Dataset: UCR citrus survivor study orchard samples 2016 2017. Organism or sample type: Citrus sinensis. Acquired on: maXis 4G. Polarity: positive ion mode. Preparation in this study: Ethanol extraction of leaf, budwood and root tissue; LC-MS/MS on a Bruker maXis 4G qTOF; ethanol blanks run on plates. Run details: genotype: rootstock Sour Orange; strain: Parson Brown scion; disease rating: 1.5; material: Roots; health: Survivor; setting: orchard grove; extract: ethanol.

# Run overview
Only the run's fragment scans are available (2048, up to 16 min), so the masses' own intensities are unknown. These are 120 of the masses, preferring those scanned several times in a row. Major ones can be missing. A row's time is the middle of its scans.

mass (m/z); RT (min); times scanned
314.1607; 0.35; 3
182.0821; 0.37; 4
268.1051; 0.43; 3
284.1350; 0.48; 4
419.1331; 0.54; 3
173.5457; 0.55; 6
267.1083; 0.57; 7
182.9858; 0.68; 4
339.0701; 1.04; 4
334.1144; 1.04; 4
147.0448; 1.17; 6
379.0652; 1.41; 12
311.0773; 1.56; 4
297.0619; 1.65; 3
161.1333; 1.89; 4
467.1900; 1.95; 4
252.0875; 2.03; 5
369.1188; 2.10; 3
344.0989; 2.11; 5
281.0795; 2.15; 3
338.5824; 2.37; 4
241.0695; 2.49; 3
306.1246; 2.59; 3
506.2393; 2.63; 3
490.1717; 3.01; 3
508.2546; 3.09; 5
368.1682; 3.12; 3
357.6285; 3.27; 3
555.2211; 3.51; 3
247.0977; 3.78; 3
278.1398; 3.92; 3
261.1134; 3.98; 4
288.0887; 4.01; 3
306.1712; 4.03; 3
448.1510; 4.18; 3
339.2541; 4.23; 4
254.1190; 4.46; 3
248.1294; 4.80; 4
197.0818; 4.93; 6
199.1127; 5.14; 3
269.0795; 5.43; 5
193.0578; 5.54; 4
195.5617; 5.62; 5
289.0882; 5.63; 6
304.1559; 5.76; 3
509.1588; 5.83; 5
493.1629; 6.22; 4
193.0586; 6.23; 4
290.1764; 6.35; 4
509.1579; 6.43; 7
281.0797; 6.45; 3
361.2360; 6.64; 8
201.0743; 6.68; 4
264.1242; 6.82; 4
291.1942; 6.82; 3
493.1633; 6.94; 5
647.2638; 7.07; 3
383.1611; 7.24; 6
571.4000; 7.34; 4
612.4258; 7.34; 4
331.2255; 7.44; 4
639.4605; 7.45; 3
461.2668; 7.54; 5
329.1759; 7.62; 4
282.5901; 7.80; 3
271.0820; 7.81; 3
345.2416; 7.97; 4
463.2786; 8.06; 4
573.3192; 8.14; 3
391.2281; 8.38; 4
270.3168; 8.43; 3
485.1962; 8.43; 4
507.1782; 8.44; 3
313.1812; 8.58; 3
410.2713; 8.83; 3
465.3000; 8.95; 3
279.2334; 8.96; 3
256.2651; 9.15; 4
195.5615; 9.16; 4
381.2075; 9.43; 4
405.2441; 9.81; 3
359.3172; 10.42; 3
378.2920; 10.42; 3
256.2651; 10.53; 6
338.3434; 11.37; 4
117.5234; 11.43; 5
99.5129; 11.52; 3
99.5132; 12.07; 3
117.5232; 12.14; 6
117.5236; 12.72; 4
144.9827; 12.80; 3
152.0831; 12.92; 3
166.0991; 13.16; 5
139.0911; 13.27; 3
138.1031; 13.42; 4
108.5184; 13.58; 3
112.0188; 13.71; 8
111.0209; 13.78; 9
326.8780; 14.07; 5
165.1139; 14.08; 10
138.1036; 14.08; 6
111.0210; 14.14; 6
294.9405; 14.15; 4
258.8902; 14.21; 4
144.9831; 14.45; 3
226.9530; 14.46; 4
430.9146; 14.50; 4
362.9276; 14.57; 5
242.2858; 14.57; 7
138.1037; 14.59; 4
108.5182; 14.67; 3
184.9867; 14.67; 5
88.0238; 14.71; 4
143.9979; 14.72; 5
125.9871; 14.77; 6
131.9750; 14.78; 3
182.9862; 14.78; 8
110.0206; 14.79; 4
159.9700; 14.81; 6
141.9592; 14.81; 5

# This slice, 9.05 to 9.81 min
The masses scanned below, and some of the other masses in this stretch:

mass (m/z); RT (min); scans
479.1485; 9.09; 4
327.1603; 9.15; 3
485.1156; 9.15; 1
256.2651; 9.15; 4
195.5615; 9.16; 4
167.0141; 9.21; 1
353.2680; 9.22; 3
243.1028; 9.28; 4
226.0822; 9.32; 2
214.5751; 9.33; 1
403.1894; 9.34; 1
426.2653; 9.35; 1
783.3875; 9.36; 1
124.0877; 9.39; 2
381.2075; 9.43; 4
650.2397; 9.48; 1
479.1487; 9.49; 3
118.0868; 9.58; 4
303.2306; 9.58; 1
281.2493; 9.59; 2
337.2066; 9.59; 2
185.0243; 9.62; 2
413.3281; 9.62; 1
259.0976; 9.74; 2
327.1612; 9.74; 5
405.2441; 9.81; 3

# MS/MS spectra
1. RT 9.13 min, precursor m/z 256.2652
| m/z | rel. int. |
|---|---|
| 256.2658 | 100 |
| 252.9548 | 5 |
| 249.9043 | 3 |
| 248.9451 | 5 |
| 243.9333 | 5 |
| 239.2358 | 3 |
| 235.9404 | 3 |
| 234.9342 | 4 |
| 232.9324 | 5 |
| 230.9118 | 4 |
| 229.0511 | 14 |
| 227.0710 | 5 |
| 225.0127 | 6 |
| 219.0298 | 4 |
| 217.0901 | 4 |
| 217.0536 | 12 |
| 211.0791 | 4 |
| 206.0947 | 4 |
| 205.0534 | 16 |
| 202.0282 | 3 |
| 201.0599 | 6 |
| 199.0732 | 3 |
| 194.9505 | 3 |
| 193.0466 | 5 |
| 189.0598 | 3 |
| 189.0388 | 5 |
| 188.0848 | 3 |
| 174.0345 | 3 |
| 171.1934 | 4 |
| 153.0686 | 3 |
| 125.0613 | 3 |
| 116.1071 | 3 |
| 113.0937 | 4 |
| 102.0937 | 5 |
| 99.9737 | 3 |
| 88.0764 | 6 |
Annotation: Ion formula probably C16H34NO+. This scan alone may not settle the call.

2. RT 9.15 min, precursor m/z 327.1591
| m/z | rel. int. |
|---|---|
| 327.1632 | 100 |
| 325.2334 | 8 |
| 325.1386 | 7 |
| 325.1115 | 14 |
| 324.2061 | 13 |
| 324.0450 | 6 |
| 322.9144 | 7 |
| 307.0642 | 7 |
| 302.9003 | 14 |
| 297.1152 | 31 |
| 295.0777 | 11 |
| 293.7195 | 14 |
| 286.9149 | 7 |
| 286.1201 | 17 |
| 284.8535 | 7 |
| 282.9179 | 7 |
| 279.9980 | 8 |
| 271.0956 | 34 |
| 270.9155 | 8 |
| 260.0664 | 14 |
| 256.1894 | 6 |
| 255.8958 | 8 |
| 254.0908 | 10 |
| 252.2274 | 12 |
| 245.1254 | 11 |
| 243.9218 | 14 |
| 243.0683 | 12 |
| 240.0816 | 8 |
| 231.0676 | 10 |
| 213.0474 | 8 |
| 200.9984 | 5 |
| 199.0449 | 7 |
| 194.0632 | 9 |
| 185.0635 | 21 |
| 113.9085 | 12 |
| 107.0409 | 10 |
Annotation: Assigned ions: 297.1152 C18H17O4+, 271.0956 C16H15O4+, 243.0683 C14H11O4+. Ion formula probably C20H23O4+.

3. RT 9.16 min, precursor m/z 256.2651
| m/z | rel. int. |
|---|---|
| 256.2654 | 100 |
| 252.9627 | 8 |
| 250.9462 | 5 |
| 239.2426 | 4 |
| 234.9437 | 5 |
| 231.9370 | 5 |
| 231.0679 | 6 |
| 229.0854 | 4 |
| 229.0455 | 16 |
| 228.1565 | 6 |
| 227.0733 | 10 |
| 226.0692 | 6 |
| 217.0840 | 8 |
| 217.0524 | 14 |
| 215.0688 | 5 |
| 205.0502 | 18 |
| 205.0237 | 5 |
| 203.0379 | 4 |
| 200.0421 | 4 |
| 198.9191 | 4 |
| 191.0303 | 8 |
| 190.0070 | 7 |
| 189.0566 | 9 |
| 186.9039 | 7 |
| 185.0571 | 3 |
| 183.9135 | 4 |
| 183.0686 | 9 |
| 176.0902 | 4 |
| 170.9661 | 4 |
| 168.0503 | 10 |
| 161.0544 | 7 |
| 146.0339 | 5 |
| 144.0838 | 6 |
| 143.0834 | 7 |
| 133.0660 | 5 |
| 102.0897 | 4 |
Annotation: Ion formula probably C16H34NO+. This scan alone may not settle the call.

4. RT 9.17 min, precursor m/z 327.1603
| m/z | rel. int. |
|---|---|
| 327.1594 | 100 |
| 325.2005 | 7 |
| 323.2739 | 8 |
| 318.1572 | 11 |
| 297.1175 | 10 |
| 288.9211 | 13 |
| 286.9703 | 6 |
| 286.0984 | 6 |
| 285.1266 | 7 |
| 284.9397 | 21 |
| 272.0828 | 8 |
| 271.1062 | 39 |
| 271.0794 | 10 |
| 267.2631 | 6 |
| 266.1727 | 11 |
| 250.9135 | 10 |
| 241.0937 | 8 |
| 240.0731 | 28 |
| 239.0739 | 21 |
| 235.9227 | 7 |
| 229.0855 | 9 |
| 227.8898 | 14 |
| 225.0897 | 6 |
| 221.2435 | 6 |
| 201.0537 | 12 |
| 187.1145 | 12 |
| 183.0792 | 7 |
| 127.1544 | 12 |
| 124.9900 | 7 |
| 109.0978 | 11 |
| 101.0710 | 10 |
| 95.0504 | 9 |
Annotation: Ion formula C20H23O4+; adduct and structure open. This scan alone may not settle the call. Some main peaks are unassigned, so the spectrum may be mixed.

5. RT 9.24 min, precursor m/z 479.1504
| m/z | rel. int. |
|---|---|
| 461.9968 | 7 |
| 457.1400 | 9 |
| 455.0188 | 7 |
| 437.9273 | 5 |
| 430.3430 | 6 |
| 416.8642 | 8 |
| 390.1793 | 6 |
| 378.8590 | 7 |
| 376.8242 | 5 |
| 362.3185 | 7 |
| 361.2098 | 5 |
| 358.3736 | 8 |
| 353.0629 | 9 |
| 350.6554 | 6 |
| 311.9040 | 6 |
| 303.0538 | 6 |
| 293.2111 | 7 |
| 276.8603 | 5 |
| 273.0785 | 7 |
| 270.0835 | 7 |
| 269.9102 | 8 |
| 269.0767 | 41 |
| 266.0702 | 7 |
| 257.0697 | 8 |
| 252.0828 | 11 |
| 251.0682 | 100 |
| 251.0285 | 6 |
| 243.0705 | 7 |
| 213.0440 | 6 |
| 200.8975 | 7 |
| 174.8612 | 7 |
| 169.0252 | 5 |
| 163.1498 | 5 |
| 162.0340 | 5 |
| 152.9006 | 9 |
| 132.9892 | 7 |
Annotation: Ion formula probably C28H24NaO6+. The call may need more than this one scan.

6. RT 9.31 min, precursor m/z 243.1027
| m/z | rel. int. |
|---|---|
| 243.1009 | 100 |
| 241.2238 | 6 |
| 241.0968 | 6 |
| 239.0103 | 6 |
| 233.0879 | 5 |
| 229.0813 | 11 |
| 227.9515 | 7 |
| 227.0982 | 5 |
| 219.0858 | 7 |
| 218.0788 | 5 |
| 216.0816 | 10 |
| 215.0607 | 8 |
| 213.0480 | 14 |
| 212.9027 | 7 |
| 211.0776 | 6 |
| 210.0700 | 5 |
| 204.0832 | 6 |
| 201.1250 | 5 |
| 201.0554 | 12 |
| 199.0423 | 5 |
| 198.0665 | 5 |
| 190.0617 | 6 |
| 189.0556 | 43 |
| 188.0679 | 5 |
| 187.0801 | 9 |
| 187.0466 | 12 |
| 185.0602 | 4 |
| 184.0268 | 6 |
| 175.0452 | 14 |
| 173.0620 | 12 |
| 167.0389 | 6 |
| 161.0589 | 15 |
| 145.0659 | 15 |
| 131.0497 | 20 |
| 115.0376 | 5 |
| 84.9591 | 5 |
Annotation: Assigned ions: 189.0556 C11H9O3+, 145.0659 C10H9O+, 131.0497 C9H7O+. Ion formula probably C15H15O3+.

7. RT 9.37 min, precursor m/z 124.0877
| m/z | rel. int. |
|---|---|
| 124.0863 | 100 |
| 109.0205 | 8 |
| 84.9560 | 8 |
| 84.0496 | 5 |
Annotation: Ion formula probably C6H10N3+. This scan alone may not settle the call.

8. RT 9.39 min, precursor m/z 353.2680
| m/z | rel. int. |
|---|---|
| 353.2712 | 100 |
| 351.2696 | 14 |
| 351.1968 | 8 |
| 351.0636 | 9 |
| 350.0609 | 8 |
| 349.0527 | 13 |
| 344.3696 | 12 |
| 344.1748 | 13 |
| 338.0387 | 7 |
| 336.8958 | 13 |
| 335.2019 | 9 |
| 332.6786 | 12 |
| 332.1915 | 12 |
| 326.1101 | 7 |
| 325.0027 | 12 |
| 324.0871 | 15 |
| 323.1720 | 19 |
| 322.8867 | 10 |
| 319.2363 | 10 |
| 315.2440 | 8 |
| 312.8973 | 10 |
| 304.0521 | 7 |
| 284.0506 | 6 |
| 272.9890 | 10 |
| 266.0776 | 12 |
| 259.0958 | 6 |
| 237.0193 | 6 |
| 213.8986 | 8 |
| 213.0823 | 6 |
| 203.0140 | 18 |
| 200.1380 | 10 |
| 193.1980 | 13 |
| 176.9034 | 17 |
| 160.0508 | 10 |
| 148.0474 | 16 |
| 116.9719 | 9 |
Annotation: Ion formula probably C19H38NaO4+. This ion alone may not settle the call. Some main peaks are unassigned, so the spectrum may be mixed.

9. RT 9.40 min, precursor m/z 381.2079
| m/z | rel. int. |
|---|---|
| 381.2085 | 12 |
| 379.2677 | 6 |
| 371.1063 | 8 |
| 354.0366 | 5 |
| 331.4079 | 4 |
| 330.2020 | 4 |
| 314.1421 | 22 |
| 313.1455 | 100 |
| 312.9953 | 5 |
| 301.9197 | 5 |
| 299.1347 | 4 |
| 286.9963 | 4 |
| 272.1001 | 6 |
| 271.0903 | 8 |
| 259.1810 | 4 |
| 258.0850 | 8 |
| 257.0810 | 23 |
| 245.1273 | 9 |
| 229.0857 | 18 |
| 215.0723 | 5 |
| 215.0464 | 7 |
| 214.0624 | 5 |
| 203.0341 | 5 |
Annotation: C24H29O4+; most likely C24H28O4 as [M+H]+. No structure assigned. Class: Coumarins and derivatives. This scan alone may not settle the call.
Ranked candidates for C24H28O4 [M+H]+: Ponfolin, C=CC(C)(C)Oc1c2c(c(C(C)(C)C=C)c3oc(=O)ccc13)OC(C)(C)C=C2: 39% | Clausarin, C=CC(C)(C)c1cc2c(O)c3c(c(C(C)(C)C=C)c2oc1=O)OC(C)(C)C=C3: 5% | not listed: 56%

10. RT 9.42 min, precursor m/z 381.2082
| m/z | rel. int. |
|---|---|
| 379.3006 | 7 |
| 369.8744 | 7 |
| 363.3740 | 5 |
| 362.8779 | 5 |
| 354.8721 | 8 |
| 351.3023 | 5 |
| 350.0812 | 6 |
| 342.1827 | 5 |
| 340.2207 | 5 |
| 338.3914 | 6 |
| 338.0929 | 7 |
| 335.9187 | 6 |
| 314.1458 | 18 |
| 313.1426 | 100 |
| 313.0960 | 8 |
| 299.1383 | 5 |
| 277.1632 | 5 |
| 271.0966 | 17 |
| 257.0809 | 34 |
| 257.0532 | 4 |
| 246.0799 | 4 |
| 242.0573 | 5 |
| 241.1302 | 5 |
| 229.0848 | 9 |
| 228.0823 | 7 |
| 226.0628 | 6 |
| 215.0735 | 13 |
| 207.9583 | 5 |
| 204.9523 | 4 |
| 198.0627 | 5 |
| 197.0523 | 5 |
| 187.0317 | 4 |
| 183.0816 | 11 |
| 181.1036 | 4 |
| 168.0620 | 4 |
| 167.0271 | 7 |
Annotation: C24H29O4+; most likely C24H28O4 as [M+H]+. No structure assigned. Class: Coumarins and derivatives. This scan alone may not settle the call.
Ranked candidates for C24H28O4 [M+H]+: Ponfolin, C=CC(C)(C)Oc1c2c(c(C(C)(C)C=C)c3oc(=O)ccc13)OC(C)(C)C=C2: 34% | Clausarin, C=CC(C)(C)c1cc2c(O)c3c(c(C(C)(C)C=C)c2oc1=O)OC(C)(C)C=C3: 4% | not listed: 62%

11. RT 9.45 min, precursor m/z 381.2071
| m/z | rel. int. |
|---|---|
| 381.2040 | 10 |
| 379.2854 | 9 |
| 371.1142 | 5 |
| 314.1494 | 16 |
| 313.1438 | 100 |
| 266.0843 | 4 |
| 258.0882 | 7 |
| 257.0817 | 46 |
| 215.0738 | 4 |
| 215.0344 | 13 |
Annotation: Ion formula probably C24H29O4+. This scan alone may not settle the call.

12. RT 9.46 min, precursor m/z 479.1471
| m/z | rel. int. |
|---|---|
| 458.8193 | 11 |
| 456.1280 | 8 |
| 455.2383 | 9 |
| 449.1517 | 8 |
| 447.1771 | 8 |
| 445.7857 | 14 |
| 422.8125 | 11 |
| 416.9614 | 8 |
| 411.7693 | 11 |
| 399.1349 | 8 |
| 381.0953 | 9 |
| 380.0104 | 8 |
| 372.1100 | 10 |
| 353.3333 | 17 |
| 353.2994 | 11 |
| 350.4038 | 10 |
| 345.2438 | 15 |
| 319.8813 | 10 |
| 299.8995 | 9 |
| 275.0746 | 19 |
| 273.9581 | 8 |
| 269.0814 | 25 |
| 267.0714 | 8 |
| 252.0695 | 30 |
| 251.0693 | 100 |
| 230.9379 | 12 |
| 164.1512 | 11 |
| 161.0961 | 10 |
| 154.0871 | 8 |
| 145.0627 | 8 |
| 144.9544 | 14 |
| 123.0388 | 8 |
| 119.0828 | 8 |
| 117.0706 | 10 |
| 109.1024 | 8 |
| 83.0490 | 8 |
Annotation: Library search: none. No confident formula. Low-mass fragments fit 117.0706 C9H9+, 109.1024 C8H13+.

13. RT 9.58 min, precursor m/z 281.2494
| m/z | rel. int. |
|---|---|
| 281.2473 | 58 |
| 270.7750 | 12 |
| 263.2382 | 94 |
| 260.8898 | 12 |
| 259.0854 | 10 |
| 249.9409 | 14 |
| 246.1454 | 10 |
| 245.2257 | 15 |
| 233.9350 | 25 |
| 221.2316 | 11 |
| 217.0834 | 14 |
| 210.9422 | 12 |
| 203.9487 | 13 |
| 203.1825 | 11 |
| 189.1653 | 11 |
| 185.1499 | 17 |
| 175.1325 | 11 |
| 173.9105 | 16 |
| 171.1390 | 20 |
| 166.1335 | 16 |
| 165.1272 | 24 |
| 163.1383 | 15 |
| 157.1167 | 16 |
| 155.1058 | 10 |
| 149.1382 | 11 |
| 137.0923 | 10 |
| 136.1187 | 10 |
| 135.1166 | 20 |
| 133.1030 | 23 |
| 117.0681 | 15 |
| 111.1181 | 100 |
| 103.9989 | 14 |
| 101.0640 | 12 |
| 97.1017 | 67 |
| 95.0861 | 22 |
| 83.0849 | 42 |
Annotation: Peaks explained: 263.2382 C18H31O+, 111.1181 C8H15+, 97.1017 C7H13+. Ion formula probably C18H33O2+.

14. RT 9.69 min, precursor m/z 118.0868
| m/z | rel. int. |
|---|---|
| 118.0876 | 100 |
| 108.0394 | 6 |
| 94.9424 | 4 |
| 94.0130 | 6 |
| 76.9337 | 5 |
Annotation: Ion formula probably C5H12NO2+.

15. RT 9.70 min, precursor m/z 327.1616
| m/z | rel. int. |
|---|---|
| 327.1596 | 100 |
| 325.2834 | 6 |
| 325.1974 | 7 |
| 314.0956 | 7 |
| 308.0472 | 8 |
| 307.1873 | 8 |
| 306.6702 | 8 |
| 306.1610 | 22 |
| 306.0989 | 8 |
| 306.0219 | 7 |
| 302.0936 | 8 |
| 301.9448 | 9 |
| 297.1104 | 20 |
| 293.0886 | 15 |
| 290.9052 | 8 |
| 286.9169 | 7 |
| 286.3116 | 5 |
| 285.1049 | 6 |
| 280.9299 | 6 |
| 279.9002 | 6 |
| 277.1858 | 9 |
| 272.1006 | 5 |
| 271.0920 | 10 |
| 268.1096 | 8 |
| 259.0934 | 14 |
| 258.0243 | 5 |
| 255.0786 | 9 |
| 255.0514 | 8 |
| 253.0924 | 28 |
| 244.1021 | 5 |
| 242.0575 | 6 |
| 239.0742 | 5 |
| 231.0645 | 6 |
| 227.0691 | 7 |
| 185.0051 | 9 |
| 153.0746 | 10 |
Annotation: Ion formula probably C20H23O4+. This scan alone may not settle the call.

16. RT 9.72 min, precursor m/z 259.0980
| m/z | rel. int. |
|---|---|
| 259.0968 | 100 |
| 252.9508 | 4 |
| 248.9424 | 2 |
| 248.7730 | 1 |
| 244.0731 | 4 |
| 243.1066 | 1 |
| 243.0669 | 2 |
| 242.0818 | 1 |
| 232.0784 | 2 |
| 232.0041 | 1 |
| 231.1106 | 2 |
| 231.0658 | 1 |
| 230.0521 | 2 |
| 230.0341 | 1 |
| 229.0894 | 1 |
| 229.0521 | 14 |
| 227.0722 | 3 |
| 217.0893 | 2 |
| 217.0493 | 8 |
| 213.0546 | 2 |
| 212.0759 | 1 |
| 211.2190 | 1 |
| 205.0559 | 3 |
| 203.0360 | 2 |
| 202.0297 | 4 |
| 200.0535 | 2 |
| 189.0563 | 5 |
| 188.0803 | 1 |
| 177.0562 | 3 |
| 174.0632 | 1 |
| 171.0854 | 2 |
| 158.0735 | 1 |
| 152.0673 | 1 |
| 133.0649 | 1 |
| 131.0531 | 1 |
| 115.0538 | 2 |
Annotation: Fragments: 229.0521 C13H9O4+, 217.0493 C12H9O4+, 189.0563 C11H9O3+. Ion formula probably C15H15O4+.

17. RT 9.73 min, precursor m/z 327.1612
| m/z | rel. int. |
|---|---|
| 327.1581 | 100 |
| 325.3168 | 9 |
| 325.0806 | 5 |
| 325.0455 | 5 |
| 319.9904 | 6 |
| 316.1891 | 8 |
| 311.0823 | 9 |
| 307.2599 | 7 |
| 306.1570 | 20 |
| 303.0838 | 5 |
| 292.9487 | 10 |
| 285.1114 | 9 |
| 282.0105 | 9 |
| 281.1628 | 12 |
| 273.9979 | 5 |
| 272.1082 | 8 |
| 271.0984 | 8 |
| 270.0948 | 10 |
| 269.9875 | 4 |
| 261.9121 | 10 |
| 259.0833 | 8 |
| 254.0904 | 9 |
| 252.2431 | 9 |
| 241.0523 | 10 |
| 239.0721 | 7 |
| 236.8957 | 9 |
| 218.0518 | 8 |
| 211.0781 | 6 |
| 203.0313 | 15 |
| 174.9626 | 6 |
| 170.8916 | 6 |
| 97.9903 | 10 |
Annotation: Ion formula probably C20H23O4+. This scan alone may not settle the call.

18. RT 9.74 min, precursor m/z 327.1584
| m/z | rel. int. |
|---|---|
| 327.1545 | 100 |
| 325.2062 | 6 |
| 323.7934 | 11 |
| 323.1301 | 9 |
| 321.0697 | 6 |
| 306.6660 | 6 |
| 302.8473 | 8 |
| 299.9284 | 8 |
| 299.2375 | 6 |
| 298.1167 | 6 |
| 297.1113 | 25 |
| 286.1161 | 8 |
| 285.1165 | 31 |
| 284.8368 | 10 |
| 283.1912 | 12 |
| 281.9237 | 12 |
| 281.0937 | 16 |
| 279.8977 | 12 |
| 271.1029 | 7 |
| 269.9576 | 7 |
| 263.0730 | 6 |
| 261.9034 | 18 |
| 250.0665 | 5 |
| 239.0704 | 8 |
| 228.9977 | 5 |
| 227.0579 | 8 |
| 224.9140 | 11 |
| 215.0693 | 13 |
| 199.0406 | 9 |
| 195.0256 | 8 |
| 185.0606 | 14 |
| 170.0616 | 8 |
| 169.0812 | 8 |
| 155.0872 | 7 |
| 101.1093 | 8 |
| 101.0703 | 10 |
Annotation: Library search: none. No confident formula. Low-mass fragments fit 155.0872 C12H11+, 101.1093 C5H13N2+, 101.0703 C4H9N2O+.

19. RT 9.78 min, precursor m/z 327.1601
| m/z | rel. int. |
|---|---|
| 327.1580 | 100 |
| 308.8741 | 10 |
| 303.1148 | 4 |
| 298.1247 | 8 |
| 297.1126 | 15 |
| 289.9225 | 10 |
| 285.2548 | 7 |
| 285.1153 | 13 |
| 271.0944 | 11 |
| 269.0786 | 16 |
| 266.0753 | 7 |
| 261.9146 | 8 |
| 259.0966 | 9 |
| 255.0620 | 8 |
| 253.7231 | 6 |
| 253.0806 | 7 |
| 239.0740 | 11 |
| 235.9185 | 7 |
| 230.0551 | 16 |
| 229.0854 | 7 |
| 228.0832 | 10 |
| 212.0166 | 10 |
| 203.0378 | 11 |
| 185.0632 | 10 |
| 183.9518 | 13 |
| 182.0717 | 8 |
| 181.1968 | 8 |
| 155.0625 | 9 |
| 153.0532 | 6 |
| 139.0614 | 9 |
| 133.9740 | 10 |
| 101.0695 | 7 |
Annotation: Ion formula probably C20H23O4+. This scan alone may not settle the call.

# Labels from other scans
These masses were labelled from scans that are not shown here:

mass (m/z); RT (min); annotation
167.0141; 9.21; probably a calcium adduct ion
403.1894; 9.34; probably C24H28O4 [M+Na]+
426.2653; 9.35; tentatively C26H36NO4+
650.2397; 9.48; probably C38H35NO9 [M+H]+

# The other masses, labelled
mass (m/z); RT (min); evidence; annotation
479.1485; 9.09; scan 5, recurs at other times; tentatively C28H24NaO6+ (perhaps background, or a peak's tail)
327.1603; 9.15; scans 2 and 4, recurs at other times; tentatively C20H23O4+ (perhaps background, or a peak's tail)
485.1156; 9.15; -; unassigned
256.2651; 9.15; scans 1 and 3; tentatively C16H34NO+
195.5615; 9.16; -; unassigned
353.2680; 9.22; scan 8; tentatively C19H38NaO4+ (the spectrum may be mixed)
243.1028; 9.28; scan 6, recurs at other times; tentatively C15H15O3+ (perhaps background, or a peak's tail)
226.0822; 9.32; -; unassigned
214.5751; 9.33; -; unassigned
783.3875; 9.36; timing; probably [2M+Na]+ of the molecule that gives 381.2075 (C24H28O4)
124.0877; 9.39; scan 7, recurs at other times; tentatively C6H10N3+ (perhaps background, or a peak's tail)
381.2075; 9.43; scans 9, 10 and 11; probably C24H28O4 [M+H]+
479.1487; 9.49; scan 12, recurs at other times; unassigned (perhaps background, or a peak's tail)
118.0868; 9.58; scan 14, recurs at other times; tentatively C5H12NO2+ (perhaps background, or a peak's tail)
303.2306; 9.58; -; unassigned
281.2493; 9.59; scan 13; tentatively C18H33O2+
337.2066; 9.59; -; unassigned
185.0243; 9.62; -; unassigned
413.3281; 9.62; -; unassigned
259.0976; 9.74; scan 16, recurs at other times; tentatively C15H15O4+ (perhaps background, or a peak's tail)
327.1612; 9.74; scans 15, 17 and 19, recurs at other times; tentatively C20H23O4+ (perhaps background, or a peak's tail)
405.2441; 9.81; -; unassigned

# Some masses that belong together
- At 9.43 min, 2 masses probably come from one molecule, C24H28O4: 381.2075 [M+H]+ and 783.3875 [2M+Na]+.